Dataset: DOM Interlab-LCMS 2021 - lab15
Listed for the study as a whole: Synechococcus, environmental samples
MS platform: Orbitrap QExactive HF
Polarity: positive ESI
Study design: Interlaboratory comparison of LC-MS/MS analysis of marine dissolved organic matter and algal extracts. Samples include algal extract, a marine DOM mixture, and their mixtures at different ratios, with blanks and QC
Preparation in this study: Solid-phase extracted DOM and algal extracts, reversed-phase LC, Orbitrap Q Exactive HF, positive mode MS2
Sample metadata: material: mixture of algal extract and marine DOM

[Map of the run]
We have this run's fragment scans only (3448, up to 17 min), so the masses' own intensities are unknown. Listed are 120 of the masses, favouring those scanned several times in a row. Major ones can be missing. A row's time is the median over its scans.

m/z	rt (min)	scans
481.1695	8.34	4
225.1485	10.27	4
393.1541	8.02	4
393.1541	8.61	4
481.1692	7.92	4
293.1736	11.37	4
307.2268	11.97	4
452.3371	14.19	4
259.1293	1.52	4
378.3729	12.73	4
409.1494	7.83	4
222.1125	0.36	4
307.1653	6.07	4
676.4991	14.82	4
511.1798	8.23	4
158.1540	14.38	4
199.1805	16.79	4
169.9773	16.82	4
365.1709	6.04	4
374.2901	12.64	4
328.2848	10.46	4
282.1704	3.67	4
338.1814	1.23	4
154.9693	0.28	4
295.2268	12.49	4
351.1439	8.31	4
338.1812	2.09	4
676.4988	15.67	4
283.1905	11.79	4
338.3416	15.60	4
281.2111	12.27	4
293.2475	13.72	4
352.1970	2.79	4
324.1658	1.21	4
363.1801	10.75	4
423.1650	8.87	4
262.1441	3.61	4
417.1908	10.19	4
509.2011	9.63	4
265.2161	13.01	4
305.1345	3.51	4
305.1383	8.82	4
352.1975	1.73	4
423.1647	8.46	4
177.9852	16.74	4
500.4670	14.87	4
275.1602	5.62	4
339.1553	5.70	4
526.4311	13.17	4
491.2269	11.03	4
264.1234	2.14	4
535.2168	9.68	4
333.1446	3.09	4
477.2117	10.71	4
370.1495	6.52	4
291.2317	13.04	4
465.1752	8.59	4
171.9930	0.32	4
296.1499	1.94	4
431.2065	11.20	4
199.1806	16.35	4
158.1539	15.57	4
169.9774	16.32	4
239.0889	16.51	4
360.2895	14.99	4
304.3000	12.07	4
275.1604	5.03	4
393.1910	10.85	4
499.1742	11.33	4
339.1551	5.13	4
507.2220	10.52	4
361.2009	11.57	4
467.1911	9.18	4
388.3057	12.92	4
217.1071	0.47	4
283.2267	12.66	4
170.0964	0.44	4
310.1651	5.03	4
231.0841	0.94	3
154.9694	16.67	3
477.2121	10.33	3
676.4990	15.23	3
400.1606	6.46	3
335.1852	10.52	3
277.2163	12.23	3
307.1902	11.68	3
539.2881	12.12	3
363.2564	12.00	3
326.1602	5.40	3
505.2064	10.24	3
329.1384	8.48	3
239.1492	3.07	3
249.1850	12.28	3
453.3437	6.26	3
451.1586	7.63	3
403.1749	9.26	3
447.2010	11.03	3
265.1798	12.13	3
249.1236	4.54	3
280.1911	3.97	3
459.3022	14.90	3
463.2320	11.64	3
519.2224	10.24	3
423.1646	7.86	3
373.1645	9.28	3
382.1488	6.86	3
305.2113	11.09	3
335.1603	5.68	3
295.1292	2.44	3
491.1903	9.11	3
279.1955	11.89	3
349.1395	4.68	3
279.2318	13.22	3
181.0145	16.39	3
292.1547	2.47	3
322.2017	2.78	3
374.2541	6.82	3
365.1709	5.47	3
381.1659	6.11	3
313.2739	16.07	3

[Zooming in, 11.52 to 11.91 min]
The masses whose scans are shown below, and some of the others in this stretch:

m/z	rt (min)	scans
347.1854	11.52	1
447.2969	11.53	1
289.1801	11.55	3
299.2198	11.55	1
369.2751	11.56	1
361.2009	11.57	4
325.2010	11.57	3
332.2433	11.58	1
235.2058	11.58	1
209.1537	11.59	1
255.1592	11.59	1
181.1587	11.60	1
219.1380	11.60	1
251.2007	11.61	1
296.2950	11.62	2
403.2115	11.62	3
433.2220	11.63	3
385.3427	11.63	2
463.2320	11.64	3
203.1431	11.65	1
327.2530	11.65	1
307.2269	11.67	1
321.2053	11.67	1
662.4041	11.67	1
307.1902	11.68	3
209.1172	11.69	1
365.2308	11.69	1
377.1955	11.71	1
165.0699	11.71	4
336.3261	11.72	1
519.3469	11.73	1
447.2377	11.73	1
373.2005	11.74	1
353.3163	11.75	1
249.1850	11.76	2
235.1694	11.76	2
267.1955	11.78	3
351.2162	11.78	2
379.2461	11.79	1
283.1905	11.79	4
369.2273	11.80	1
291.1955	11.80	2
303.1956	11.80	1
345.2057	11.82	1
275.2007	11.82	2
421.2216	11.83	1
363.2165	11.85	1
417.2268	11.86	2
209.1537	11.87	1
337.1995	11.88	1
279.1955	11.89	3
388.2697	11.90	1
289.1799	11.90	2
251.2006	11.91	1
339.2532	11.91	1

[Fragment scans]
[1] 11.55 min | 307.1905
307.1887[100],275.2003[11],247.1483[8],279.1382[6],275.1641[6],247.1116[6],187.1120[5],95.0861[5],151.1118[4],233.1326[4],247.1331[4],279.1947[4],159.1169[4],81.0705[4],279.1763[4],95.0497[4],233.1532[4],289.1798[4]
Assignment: Losses from the precursor: H2O to 289.1798, CH4O to 275.1641. Small ions: 159.1169 C12H15+, 151.1118 C10H15O+, 95.0861 C7H11+, 95.0497 C6H7O+, 81.0705 C6H9+. No confident formula. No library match.

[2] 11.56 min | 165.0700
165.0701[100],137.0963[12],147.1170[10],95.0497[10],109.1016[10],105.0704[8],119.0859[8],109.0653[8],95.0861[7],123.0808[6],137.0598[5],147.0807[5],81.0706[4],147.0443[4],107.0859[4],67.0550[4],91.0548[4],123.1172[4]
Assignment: Small ions: 91.0548 C7H7+. No confident formula. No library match.

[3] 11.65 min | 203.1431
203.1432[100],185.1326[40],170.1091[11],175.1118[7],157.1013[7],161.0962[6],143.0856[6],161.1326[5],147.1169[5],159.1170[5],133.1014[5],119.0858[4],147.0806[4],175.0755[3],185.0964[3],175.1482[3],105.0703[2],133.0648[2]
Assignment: Composition C14H19O+; not identified further. Estimated probability 1.00.
Annotated peaks:
203.1432 precursor
185.1326 C14H17+ (loss of H2O)
175.1482 C13H19+ (loss of CO)
175.1118 C12H15O+ (loss of C2H4)
170.1091 C13H14+•
161.1326 C12H17+ (loss of C2H2O)
161.0962 C11H13O+ (loss of C3H6)
159.1170 C12H15+ (loss of C2H4O)
157.1013 C12H13+ (loss of C2H6O)
147.1169 C11H15+ (loss of C3H4O)
147.0806 C10H11O+ (loss of C4H8)
143.0856 C11H11+ (loss of C3H8O)
133.1014 C10H13+ (loss of C4H6O)
133.0648 C9H9O+ (loss of C5H10)
119.0858 C9H11+ (loss of C5H8O)
105.0703 C8H9+ (loss of C6H10O)

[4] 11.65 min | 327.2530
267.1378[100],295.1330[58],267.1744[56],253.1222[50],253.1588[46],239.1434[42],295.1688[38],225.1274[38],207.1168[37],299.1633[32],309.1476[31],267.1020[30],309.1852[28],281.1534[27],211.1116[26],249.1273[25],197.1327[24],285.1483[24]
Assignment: Composition C19H35O4+; not identified further. This scan alone may not settle the call.

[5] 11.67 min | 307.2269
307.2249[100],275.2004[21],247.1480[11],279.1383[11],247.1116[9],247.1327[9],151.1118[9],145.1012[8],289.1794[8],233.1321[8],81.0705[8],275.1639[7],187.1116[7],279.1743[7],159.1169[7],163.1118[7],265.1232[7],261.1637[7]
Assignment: Composition C19H31O3+; not identified further. Estimated probability 0.98.
Annotated peaks:
307.2249 precursor
275.2004 C18H27O2+ (loss of CH4O)
163.1118 C11H15O+
159.1169 C12H15+
151.1118 C10H15O+
145.1012 C11H13+
81.0705 C6H9+
Chance of each structure for C19H30O3 [M+H]+:
CC12CC(O)C3C(CCC4CC(O)CCC43C)C1CCC2=O (23%)
Oxandrolone, CC12COC(=O)CC1CCC1C2CCC2(C)C1CCC2(C)O (16%)
3,17-Dihydroxyandrostan-11-one #, CC12CC(=O)C3C(CCC4CC(O)CCC43C)C1CCC2O (7%)
CCCCCCC=CC1=C(CCCCC(=O)OC)C(=O)CC1 (3%)
other (51%)

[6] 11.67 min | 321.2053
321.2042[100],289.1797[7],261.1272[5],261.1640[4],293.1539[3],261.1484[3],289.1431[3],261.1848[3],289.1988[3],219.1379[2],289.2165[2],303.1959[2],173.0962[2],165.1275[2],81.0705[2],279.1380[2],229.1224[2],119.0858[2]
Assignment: Losses from the precursor: H2O to 303.1959, CH4O to 289.1797, C2H4O2 to 261.1848. Small ions: 165.1275 C11H17O+, 119.0858 C9H11+, 81.0705 C6H9+. No confident formula. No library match.

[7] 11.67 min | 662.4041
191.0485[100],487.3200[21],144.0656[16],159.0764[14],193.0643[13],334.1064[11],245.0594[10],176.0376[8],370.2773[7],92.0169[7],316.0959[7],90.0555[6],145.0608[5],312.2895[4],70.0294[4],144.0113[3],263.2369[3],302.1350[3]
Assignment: Small ions: 159.0764 C6H11N2O3+, 145.0608 C5H9N2O3+, 144.0656 C6H10NO3+, 90.0555 C3H8NO2+. No confident formula. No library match.

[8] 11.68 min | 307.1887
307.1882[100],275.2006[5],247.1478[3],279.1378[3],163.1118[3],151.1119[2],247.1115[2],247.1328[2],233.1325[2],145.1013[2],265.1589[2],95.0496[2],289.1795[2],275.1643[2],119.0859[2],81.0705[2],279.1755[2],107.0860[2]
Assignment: Ion formula probably C16H28NaO4+. This spectrum alone may not be enough to confirm it. Estimated probability 0.71.
Annotated peaks:
307.1882 precursor
163.1118 C11H15O+
151.1119 C10H15O+
145.1013 C11H13+
119.0859 C9H11+
107.0860 C8H11+
95.0496 C6H7O+
81.0705 C6H9+

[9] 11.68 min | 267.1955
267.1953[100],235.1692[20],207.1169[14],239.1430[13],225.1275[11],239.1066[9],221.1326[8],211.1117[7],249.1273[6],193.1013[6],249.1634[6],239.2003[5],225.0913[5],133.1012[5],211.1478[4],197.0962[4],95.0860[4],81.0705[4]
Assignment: Likely formula C16H26O3 ([M+H]+, ion C16H27O3+).

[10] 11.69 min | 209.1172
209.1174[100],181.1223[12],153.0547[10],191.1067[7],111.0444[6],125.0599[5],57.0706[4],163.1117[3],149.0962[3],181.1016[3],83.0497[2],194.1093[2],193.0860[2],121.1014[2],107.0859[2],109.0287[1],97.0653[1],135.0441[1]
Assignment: Composition C12H17O3+; not identified further. Estimated probability 1.00.
Annotated peaks:
209.1174 precursor
193.0860 C11H13O3+ (loss of CH4)
191.1067 C12H15O2+ (loss of H2O)
181.1223 C11H17O2+ (loss of CO)
163.1117 C11H15O+ (loss of CH2O2)
153.0547 C8H9O3+ (loss of C4H8)
149.0962 C10H13O+ (loss of C2H4O2)
135.0441 C8H7O2+ (loss of C4H10O)
125.0599 C7H9O2+ (loss of C5H8O)
121.1014 C9H13+ (loss of C3H4O3)
111.0444 C6H7O2+ (loss of C6H10O)
109.0287 C6H5O2+
107.0859 C8H11+
97.0653 C6H9O+
83.0497 C5H7O+
57.0706 C4H9+

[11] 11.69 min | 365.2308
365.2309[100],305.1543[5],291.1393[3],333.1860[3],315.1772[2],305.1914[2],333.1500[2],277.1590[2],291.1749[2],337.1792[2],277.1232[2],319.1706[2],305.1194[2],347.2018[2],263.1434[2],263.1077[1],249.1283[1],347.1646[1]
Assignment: No confident formula. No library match.

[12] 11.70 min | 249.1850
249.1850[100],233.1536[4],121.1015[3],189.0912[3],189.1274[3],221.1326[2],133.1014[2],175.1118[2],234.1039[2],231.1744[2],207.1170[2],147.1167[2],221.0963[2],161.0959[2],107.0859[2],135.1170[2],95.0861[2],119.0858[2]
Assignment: Composition C16H25O2+; not identified further. Estimated probability 1.00.
Annotated peaks:
249.1850 precursor
233.1536 C15H21O2+ (loss of CH4)
231.1744 C16H23O+ (loss of H2O)
189.1274 C13H17O+ (loss of C3H8O)
175.1118 C12H15O+ (loss of C4H10O)
161.0959 C11H13O+ (loss of C5H12O)
147.1167 C11H15+
135.1170 C10H15+
133.1014 C10H13+
121.1015 C9H13+
119.0858 C9H11+
107.0859 C8H11+
95.0861 C7H11+

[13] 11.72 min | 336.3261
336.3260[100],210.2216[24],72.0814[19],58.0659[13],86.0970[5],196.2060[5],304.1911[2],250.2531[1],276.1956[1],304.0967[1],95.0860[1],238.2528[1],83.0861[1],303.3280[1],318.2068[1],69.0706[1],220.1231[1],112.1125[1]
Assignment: Ion formula probably C22H42NO+. Estimated probability 0.89.
Annotated peaks:
336.3260 precursor
250.2531 C17H32N+ (loss of C5H10O)
210.2216 C14H28N+
196.2060 C13H26N+
86.0970 C5H12N+
72.0814 C4H10N+
58.0659 C3H8N+

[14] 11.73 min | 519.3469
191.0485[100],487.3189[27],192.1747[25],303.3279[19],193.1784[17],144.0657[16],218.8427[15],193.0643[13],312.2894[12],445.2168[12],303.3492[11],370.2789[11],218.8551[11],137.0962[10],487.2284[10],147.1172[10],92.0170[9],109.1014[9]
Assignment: Small ions: 147.1172 C11H15+, 144.0657 C6H10NO3+, 137.0962 C9H13O+, 109.1014 C8H13+. No confident formula. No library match.

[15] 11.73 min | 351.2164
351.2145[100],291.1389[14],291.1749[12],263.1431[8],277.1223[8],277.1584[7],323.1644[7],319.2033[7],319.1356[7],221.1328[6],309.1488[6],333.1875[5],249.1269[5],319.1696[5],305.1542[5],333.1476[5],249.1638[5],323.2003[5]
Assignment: Likely calcium adduct ion: CaC18H35N2S+. Estimated probability 0.55.

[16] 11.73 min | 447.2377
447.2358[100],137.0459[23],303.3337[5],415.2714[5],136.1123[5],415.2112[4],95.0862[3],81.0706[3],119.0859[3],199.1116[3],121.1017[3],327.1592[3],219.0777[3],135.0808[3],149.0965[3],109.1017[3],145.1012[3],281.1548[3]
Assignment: Losses from the precursor: CH4O to 415.2112. Small ions: 149.0965 C10H13O+, 145.1012 C11H13+, 137.0459 C5H5N4O+, 136.1123 C9H14N+, 135.0808 C9H11O+, 121.1017 C9H13+, 119.0859 C9H11+, 109.1017 C8H13+, 95.0862 C7H11+, 81.0706 C6H9+. No confident formula. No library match.

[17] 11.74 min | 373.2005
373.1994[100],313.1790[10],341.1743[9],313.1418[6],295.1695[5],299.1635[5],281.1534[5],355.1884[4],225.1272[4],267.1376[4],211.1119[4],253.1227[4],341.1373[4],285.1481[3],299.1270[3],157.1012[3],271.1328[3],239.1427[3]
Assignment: Losses from the precursor: CH4O to 341.1743, C2H4O2 to 313.1790. Small ions: 157.1012 C12H13+. No confident formula. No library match.

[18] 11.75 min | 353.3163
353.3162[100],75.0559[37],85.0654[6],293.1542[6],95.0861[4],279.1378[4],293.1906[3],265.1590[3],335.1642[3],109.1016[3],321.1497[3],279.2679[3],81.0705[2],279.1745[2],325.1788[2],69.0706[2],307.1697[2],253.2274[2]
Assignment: Ion formula probably C21H41N2O2+. Estimated probability 0.78.
Annotated peaks:
353.3162 precursor
279.2679 C19H35O+ (loss of C2H6N2O)
253.2274 C15H29N2O+
109.1016 C8H13+
95.0861 C7H11+
85.0654 C5H9O+
81.0705 C6H9+
75.0559 C2H7N2O+
69.0706 C5H9+

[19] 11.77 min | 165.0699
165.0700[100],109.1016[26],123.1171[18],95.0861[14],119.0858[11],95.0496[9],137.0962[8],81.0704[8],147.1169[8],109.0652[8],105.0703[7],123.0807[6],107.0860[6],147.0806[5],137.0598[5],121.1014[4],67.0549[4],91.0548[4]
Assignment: Ion formula probably C13H9+. Possibly formed in the source.

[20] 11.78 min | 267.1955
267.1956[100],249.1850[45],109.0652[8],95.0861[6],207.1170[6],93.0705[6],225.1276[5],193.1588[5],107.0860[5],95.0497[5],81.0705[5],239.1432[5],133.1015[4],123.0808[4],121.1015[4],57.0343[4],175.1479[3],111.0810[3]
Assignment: Composition C16H27O3+; not identified further. Estimated probability 1.00.
Annotated peaks:
267.1956 precursor
249.1850 C16H25O2+ (loss of H2O)
193.1588 C13H21O+ (loss of C3H6O2)
175.1479 C13H19+ (loss of C3H8O3)
133.1015 C10H13+
123.0808 C8H11O+
121.1015 C9H13+
111.0810 C7H11O+
109.0652 C7H9O+
107.0860 C8H11+
95.0861 C7H11+
95.0497 C6H7O+
93.0705 C7H9+
81.0705 C6H9+
57.0343 C3H5O+

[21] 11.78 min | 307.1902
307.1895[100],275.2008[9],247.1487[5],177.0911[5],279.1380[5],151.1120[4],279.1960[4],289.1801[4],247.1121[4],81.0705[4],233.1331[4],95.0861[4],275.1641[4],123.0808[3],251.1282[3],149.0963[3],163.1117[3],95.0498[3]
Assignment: Composition C18H27O4+; not identified further. This ion alone may not settle the call. Estimated probability 0.95.
Annotated peaks:
307.1895 precursor
289.1801 C18H25O3+ (loss of H2O)
279.1960 C17H27O3+ (loss of CO)
275.1641 C17H23O3+ (loss of CH4O)
251.1282 C14H19O4+ (loss of C4H8)
177.0911 C11H13O2+
163.1117 C11H15O+
151.1120 C10H15O+
149.0963 C10H13O+
123.0808 C8H11O+
95.0861 C7H11+
95.0498 C6H7O+
81.0705 C6H9+

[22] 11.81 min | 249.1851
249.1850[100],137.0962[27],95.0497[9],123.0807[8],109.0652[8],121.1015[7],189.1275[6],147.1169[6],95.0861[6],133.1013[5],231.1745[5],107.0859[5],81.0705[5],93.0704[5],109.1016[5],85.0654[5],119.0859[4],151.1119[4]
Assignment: Composition C16H25O2+; not identified further. Estimated probability 1.00.
Annotated peaks:
249.1850 precursor
231.1745 C16H23O+ (loss of H2O)
189.1275 C13H17O+ (loss of C3H8O)
151.1119 C10H15O+ (loss of C6H10O)
147.1169 C11H15+
137.0962 C9H13O+
133.1013 C10H13+
123.0807 C8H11O+
121.1015 C9H13+
119.0859 C9H11+
109.1016 C8H13+
109.0652 C7H9O+
107.0859 C8H11+
95.0861 C7H11+
95.0497 C6H7O+
93.0704 C7H9+
85.0654 C5H9O+
81.0705 C6H9+

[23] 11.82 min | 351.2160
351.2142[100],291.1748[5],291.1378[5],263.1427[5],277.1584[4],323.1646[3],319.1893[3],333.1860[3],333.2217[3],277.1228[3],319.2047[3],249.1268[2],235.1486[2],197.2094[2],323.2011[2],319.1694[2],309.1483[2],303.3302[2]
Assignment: Likely calcium adduct ion: CaC18H35N2S+. Estimated probability 0.55.

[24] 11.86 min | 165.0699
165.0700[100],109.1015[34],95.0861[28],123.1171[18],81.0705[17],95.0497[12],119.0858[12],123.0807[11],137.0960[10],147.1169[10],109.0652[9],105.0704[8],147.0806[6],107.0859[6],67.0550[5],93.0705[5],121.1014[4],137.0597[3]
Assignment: Ion formula probably C13H9+. Possibly formed in the source.

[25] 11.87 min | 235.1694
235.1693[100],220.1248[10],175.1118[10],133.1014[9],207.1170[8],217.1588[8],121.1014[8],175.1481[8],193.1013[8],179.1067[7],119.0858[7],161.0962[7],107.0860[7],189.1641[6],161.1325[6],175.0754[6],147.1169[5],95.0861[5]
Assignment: Composition C15H23O2+; not identified further. Estimated probability 1.00.
Annotated peaks:
235.1693 precursor
217.1588 C15H21O+ (loss of H2O)
189.1641 C14H21+ (loss of CH2O2)
179.1067 C11H15O2+ (loss of C4H8)
175.1481 C13H19+ (loss of C2H4O2)
175.1118 C12H15O+ (loss of C3H8O)
161.1325 C12H17+ (loss of C3H6O2)
161.0962 C11H13O+ (loss of C4H10O)
147.1169 C11H15+ (loss of C4H8O2)
133.1014 C10H13+
121.1014 C9H13+
119.0858 C9H11+
107.0860 C8H11+
95.0861 C7H11+

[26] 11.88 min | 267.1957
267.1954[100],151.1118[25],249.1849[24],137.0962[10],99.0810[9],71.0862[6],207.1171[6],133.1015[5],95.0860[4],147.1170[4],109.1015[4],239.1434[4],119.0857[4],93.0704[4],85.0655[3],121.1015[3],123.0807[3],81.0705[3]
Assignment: Composition C16H27O3+; not identified further. Estimated probability 1.00.
Annotated peaks:
267.1954 precursor
249.1849 C16H25O2+ (loss of H2O)
151.1118 C10H15O+
147.1170 C11H15+
137.0962 C9H13O+
133.1015 C10H13+
123.0807 C8H11O+
121.1015 C9H13+
119.0857 C9H11+
109.1015 C8H13+
99.0810 C6H11O+
95.0860 C7H11+
93.0704 C7H9+
85.0655 C5H9O+
81.0705 C6H9+
71.0862 C5H11+
Chance of each structure for C16H26O3 [M+H]+:
5-Pentyl-2-furanheptanoic acid, CCCCCc1ccc(CCCCCCC(=O)O)o1 (8%)
3,4-Dimethyl-5-propyl-2-furanheptanoic acid, CCCc1oc(CCCCCCC(=O)O)c(C)c1C (3%)
other (89%)

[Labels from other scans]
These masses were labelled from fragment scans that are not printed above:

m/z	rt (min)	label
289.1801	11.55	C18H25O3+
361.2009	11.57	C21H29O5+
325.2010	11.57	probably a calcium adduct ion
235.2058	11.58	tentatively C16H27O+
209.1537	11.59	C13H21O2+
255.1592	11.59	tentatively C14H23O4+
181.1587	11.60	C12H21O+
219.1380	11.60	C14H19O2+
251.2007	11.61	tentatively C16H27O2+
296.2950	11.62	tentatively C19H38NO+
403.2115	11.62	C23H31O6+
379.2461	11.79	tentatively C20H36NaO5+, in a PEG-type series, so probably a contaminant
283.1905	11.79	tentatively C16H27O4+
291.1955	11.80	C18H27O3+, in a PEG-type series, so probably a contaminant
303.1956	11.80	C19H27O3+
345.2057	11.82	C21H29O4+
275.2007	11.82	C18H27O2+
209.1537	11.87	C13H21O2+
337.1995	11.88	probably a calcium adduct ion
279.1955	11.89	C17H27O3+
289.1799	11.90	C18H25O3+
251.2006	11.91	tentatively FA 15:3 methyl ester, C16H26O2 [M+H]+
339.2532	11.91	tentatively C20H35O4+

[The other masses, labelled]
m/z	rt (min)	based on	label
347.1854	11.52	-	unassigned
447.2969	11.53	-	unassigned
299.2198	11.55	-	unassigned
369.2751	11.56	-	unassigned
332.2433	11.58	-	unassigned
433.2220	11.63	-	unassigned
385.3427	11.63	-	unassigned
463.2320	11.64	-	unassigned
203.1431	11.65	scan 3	C14H19O+, in a PEG-type series, so probably a contaminant
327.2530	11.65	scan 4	probably C19H35O4+
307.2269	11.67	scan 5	C19H31O3+
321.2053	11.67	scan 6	unassigned
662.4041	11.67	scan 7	unassigned
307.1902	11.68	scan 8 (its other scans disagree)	tentatively C16H28NaO4+
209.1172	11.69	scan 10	C12H17O3+
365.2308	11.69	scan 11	unassigned
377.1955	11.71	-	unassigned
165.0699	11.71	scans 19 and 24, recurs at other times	tentatively C13H9+ (perhaps background, or a peak's tail)
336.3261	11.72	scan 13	tentatively C22H42NO+
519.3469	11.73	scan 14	unassigned
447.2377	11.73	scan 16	unassigned
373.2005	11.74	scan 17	unassigned
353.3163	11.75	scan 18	tentatively C21H41N2O2+
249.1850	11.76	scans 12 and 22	C16H25O2+
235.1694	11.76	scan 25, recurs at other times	C15H23O2+ (perhaps background, or a peak's tail)
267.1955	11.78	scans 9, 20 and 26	probably C16H26O3 [M+H]+
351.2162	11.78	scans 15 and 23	probably a calcium adduct ion
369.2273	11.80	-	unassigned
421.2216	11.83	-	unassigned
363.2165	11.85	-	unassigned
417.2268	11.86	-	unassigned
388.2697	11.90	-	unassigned